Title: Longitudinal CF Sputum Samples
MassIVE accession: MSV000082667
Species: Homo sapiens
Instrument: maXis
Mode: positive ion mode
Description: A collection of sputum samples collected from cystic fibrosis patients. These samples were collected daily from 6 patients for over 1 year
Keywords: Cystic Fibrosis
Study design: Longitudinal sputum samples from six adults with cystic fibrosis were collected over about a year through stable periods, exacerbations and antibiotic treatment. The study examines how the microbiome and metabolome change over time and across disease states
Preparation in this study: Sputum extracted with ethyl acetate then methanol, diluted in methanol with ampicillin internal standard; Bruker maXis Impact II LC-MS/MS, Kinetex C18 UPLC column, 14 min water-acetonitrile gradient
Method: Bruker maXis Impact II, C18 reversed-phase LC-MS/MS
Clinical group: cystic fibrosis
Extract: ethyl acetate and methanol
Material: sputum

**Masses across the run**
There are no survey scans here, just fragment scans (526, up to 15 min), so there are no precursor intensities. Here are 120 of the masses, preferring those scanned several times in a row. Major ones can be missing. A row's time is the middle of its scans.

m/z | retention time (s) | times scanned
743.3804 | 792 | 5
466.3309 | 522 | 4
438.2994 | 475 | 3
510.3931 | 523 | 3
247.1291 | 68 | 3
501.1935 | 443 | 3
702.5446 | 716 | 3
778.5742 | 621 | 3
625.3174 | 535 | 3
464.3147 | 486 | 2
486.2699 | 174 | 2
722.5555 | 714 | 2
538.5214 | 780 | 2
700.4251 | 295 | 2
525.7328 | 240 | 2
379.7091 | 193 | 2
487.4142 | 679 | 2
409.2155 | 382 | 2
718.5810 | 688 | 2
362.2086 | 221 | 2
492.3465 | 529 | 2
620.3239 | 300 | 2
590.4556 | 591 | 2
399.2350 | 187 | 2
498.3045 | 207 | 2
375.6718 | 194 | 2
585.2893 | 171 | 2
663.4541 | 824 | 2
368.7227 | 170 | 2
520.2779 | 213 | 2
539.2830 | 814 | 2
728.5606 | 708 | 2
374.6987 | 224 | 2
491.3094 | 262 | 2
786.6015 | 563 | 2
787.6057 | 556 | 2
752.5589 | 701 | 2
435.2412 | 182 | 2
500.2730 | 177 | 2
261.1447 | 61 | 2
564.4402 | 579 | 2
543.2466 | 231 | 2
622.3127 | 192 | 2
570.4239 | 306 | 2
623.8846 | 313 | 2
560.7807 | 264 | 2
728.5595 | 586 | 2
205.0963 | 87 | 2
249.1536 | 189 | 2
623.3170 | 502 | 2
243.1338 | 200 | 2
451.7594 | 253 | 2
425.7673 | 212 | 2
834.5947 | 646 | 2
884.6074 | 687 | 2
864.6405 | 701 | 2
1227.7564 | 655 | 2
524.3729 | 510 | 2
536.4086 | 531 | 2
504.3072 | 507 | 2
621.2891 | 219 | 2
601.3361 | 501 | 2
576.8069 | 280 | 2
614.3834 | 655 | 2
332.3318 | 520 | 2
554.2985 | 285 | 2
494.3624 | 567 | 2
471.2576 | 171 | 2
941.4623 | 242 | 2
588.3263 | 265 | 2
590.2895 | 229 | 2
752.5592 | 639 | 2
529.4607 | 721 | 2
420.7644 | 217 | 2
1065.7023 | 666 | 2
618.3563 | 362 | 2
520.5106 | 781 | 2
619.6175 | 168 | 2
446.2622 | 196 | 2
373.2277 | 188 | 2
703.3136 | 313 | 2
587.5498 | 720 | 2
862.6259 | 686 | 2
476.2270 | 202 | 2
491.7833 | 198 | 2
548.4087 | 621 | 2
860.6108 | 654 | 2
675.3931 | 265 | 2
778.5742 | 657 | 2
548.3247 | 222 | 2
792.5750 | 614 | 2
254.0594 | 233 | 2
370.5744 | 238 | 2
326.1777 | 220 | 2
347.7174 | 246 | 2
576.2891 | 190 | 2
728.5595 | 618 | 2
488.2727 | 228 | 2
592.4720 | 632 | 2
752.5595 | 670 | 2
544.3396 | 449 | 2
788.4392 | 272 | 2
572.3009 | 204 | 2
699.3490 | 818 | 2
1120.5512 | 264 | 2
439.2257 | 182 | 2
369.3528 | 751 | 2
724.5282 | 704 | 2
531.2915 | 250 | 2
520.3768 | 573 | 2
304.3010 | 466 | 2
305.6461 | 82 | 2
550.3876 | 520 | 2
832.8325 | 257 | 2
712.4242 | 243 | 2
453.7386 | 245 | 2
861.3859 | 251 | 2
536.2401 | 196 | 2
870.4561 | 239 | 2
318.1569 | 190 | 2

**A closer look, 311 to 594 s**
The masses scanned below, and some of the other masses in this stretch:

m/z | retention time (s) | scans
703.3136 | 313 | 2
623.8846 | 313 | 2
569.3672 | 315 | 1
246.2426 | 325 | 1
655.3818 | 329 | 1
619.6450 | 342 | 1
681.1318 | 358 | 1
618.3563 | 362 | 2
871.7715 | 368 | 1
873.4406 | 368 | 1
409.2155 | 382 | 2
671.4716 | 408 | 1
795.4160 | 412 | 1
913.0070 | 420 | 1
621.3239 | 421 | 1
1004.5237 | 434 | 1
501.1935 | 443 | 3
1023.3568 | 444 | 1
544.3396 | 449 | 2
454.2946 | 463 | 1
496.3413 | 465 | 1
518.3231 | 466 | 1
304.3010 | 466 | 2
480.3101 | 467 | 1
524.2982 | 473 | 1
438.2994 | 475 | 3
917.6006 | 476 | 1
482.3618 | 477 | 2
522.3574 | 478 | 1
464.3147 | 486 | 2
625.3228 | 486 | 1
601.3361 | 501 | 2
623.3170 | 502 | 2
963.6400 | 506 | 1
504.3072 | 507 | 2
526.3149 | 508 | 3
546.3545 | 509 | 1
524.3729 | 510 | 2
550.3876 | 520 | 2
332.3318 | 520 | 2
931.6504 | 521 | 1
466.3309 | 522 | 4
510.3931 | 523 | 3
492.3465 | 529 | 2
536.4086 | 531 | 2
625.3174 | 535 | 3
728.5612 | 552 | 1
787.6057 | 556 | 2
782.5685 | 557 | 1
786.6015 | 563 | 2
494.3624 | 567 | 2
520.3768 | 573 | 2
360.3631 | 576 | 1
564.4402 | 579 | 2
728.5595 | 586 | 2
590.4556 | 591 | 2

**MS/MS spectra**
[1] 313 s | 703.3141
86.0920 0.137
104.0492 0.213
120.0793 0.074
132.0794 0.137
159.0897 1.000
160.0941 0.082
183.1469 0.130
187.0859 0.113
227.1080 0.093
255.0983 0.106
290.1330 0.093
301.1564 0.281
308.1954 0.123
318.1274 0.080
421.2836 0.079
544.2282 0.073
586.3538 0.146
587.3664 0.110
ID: Tentative composition C33H47N6O9S+.
Peak formulas, by exact mass: 290.1330 C15H20N3OS+; 227.1080 C8H15N6S+; 187.0859 C11H11N2O+; 104.0492 C7H6N+

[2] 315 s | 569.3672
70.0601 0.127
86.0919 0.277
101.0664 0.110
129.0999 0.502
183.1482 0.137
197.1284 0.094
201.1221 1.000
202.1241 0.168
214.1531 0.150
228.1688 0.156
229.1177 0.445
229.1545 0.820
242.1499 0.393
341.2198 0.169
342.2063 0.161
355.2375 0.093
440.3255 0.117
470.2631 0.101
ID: Tentative composition C27H49N6O7+.
Peak formulas, by exact mass: 470.2631 C21H36N5O7+; 242.1499 C11H20N3O3+; 229.1545 C11H21N2O3+; 229.1177 C10H17N2O4+; 197.1284 C10H17N2O2+

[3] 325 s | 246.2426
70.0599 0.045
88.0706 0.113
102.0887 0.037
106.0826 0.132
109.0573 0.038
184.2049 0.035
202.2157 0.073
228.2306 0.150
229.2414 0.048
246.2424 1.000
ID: Composition C14H32NO2+; not identified further. A better scan would help confirm this.

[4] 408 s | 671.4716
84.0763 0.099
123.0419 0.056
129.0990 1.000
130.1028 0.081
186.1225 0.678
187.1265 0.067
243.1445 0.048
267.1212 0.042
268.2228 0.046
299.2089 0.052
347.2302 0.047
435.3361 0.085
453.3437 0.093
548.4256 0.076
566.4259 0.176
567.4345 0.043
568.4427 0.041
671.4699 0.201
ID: Ion C33H63N6O8+, likely [M+H]+ of C33H62N6O8; structure open.

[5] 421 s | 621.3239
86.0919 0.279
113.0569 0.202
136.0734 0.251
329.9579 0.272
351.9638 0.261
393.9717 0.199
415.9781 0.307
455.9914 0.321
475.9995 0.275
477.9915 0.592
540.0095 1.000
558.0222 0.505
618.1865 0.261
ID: Tentative composition C29H45N6O9+. A better scan would help confirm this. Much of the strong signal is not assigned to this ion.

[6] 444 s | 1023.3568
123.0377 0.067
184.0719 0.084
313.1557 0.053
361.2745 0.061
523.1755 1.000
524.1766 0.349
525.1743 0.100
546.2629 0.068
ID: Tentative composition C50H62F6NaO10S2+. This ion alone may not settle the call. Much of the strong signal is not assigned to this ion.

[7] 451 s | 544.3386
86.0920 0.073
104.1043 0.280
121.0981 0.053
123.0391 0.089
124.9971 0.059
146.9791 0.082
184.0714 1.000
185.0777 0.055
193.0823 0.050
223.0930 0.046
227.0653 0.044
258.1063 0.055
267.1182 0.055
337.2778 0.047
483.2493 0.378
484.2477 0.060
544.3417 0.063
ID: Composition C28H51NO7P+; not identified further. A better scan would help confirm this.

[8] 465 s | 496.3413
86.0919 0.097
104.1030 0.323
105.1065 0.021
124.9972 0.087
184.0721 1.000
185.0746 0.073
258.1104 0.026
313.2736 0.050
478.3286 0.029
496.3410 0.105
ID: Tentative composition C24H51NO7P+. A better scan would help confirm this.

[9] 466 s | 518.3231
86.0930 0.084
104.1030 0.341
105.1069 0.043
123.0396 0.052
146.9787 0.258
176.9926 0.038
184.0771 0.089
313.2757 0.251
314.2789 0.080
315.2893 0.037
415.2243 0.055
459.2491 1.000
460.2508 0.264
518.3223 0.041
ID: Tentatively the lipid LPC 16:0 (C24H50NO7P, [M+Na]+).
Peak formulas, by exact mass: 518.3223 C24H50NNaO7P+ precursor; 459.2491 C21H41NaO7P+; 313.2757 C22H35N+•

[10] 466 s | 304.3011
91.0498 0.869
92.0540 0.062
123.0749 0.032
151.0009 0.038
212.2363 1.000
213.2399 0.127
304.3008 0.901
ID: Composition C21H38N+; not identified further. A better scan would help confirm this.

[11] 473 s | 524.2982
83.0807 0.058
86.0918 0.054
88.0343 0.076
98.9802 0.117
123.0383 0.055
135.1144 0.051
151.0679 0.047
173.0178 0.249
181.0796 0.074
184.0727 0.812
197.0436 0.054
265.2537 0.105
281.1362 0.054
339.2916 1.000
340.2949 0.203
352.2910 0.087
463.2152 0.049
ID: Tentative composition C24H47NO9P+. A better scan would help confirm this.

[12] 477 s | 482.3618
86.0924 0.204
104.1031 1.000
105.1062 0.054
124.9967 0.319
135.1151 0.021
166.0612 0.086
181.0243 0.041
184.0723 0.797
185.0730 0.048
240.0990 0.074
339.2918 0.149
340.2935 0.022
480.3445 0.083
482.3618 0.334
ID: Composition C24H53NO6P+; not identified further. A better scan would help confirm this.

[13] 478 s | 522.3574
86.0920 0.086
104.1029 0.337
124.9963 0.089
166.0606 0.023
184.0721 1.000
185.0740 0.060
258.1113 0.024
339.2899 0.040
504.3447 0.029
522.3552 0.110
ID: Composition C26H53NO7P+; not identified further. A better scan would help confirm this.

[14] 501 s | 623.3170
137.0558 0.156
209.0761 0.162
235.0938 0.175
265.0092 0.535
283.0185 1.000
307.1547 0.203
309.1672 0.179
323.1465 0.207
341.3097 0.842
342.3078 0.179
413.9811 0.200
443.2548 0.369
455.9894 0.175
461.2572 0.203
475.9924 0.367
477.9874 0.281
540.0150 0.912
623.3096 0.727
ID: Ion C27H53NaO12P+, likely [M+Na]+ of C27H53O12P; structure open.

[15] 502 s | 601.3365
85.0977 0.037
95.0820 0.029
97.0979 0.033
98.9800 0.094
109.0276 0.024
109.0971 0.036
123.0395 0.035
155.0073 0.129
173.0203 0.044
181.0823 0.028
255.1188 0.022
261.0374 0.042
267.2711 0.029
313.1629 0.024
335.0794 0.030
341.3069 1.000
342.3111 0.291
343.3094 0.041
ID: Comes out with scan 14, and together they fit one molecule, C27H53O12P, as [M+Na]+ there and [M+H]+ here. The ion is then C27H54O12P+.

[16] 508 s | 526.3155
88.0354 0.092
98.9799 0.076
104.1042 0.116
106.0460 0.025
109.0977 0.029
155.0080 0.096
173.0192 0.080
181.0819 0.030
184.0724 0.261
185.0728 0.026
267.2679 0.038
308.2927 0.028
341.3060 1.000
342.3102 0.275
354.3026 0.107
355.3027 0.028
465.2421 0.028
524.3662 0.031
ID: Composition C24H49NO9P+; not identified further. Likely class: Glycerophospholipids. A better scan would help confirm this.
Peak formulas, by exact mass: 341.3060 C21H41O3+

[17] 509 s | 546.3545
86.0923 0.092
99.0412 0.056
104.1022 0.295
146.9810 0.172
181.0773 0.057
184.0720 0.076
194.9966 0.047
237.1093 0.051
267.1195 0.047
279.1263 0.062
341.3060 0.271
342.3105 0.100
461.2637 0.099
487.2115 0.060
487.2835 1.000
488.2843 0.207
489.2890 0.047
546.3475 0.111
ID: Composition C26H54NNaO7P+; not identified further.

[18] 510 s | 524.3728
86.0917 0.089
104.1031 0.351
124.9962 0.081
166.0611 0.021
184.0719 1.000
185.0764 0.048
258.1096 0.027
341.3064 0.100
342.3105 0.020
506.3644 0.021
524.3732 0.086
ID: Composition C26H55NO7P+; not identified further. A better scan would help confirm this.

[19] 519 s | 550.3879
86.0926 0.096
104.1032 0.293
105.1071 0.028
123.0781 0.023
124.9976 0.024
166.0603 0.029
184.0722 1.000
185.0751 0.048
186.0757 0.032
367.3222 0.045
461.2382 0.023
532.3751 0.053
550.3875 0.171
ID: Composition C28H57NO7P+; not identified further. Likely class: Glycerophospholipids. A better scan would help confirm this.
Peak formulas, by exact mass: 550.3875 C28H57NO7P+ precursor; 532.3751 C28H55NO6P+; 367.3222 C23H43O3+

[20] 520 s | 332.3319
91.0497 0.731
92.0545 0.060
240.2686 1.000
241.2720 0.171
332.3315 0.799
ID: Benzyl-dimethyl-tetradecylammonium, CCCCCCCCCCCCCC[N+](C)(C)Cc1ccccc1 or a close isomer (C23H42N, [M]+). Likely class: Benzene and substituted derivatives. A better scan would help confirm this.
Peak formulas, by exact mass: 332.3315 C23H42N+ precursor; 240.2686 C16H34N+

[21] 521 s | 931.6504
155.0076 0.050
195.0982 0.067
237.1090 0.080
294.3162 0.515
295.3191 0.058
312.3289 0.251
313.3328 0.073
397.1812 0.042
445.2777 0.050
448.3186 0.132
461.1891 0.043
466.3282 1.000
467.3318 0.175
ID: Tentative composition C46H97N2O12P2+.
Peak formulas, by exact mass: 466.3282 C23H49NO6P+; 448.3186 C23H47NO5P+; 294.3162 C20H40N+; 237.1090 C8H17N2O6+; 195.0982 C6H15N2O5+

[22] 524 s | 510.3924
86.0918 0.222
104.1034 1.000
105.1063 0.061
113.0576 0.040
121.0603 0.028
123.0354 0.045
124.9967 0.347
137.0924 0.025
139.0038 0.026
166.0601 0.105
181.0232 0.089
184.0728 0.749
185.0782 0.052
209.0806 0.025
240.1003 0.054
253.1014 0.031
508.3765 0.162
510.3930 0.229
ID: Composition C26H57NO6P+; not identified further. A better scan would help confirm this.

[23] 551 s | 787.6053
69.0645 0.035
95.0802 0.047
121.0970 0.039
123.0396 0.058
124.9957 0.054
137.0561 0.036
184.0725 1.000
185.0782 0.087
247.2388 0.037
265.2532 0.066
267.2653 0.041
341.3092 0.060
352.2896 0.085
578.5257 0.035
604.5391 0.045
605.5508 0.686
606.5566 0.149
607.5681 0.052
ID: Composition C44H85NO8P+; not identified further. Likely class: Glycerophospholipids. What was isolated is the M+1 isotope of that ion.

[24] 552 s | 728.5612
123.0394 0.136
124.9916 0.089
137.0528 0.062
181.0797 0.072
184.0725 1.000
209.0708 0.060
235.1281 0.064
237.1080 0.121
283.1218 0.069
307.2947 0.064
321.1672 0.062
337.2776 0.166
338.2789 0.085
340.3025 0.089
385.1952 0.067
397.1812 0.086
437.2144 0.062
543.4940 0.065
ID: Tentative composition C41H79NO7P+.
Peak formulas, by exact mass: 543.4940 C40H63+; 337.2776 C24H35N+•; 184.0725 C5H15NO4P+

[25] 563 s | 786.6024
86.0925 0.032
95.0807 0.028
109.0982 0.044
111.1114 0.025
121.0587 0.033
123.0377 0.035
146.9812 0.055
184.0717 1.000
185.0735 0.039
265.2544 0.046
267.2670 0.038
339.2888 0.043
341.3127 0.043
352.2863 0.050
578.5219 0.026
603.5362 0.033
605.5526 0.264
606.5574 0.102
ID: Tentative composition C44H85NO8P+. A better scan would help confirm this.

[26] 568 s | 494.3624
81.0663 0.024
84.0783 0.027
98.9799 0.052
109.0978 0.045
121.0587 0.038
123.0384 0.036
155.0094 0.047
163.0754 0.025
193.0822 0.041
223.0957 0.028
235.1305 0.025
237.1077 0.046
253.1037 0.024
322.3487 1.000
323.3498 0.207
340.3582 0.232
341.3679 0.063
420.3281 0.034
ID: Tentative composition C27H53KNO4+. This ion alone may not settle the call.

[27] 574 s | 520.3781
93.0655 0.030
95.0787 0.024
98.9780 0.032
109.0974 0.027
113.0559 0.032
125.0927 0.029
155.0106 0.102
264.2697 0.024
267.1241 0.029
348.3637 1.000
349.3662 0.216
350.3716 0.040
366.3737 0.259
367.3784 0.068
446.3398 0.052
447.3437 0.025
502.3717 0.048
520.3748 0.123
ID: Probably LPE O-22:2, C27H54NO6P, as [M+H]+.
Peak formulas, by exact mass: 520.3748 C27H55NO6P+ precursor; 446.3398 C24H49NO4P+; 366.3737 C24H48NO+; 348.3637 C24H46N+; 155.0106 C3H8O5P+

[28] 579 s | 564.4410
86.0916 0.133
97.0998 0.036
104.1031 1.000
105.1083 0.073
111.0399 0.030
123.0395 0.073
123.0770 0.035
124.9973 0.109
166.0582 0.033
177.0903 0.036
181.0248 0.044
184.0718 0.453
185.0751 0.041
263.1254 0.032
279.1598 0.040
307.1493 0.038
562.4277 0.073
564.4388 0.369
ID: Composition C30H63NO6P+; not identified further. A better scan would help confirm this. Much of the strong signal is not assigned to this ion.

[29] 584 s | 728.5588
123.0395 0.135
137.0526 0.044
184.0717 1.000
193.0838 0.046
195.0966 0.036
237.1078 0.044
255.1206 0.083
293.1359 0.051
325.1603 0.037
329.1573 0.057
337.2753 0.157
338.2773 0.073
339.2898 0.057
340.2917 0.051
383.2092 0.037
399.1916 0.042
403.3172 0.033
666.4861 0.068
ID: Composition C41H79NO7P+; not identified further. A better scan would help confirm this.

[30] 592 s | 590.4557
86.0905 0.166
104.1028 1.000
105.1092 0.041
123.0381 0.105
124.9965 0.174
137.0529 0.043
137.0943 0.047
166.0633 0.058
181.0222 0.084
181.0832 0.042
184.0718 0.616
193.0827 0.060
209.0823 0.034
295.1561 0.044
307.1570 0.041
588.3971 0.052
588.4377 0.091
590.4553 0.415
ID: Composition C32H65NO6P+; not identified further. A better scan would help confirm this. Much of the strong signal is not assigned to this ion.

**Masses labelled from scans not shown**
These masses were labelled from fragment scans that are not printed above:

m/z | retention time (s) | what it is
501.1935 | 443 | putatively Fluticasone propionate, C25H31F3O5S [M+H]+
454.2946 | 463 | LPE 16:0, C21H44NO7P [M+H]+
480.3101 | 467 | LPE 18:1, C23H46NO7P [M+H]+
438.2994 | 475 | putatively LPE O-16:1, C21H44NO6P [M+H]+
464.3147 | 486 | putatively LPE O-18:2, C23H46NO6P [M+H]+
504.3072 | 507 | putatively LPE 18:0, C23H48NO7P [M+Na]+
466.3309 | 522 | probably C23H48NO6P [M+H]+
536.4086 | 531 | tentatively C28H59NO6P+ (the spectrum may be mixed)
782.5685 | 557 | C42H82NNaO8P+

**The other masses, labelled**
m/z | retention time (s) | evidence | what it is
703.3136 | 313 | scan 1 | tentatively C33H47N6O9S+
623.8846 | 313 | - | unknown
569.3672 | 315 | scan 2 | tentatively C27H49N6O7+
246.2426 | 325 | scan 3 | probably C14H32NO2+
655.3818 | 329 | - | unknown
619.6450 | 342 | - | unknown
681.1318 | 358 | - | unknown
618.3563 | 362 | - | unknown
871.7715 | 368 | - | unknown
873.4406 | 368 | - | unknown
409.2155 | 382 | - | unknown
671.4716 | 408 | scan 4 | probably C33H62N6O8 [M+H]+
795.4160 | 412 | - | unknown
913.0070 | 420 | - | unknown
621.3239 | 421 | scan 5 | tentatively C29H45N6O9+ (the spectrum may be mixed)
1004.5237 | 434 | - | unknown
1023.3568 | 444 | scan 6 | tentatively C50H62F6NaO10S2+ (the spectrum may be mixed)
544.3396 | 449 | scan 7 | probably C28H51NO7P+
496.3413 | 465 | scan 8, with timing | probably [M+H]+ of the molecule that gives 518.3231 (tentatively LPC 16:0)
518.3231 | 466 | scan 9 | tentatively LPC 16:0, C24H50NO7P [M+Na]+
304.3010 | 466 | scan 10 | probably C21H38N+
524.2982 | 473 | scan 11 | tentatively C24H47NO9P+
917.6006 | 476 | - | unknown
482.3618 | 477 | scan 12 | probably C24H53NO6P+
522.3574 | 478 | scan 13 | probably C26H53NO7P+
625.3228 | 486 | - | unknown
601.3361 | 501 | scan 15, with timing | probably [M+H]+ of the molecule that gives 623.3170 (C27H53O12P)
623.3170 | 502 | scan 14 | probably C27H53O12P [M+Na]+
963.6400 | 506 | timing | probably [2M+H]+ of the molecule that gives 504.3072 (putatively LPE 18:0)
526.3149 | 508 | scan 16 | probably C24H49NO9P+
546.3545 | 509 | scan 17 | probably C26H54NNaO7P+
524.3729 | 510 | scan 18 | probably C26H55NO7P+
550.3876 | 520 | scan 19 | probably C28H57NO7P+
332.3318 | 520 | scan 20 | likely Benzyl-dimethyl-tetradecylammonium or an isomer, C23H42N [M]+, usually a lab contaminant
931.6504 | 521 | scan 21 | tentatively C46H97N2O12P2+
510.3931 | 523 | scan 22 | probably C26H57NO6P+
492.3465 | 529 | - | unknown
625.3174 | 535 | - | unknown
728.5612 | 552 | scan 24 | tentatively C41H79NO7P+
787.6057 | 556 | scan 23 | perhaps an isotope peak of C44H85NO8P+
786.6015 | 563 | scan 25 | tentatively C44H85NO8P+
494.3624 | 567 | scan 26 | tentatively C27H53KNO4+
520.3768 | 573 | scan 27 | likely LPE O-22:2, C27H54NO6P [M+H]+
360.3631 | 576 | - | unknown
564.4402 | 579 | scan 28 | probably C30H63NO6P+ (the spectrum may be mixed)
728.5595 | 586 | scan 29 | probably C41H79NO7P+
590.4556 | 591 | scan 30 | probably C32H65NO6P+ (the spectrum may be mixed)

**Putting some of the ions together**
- At 466 s, 2 masses probably come from one molecule, tentatively LPC 16:0 (C24H50NO7P): 518.3231 [M+Na]+ and 496.3413 [M+H]+.
- At 502 s, 2 masses probably come from one molecule, C27H53O12P: 623.3170 [M+Na]+ and 601.3361 [M+H]+.
- At 507 s, 2 masses probably come from one molecule, putatively LPE 18:0 (C23H48NO7P): 504.3072 [M+Na]+ and 963.6400 [2M+H]+.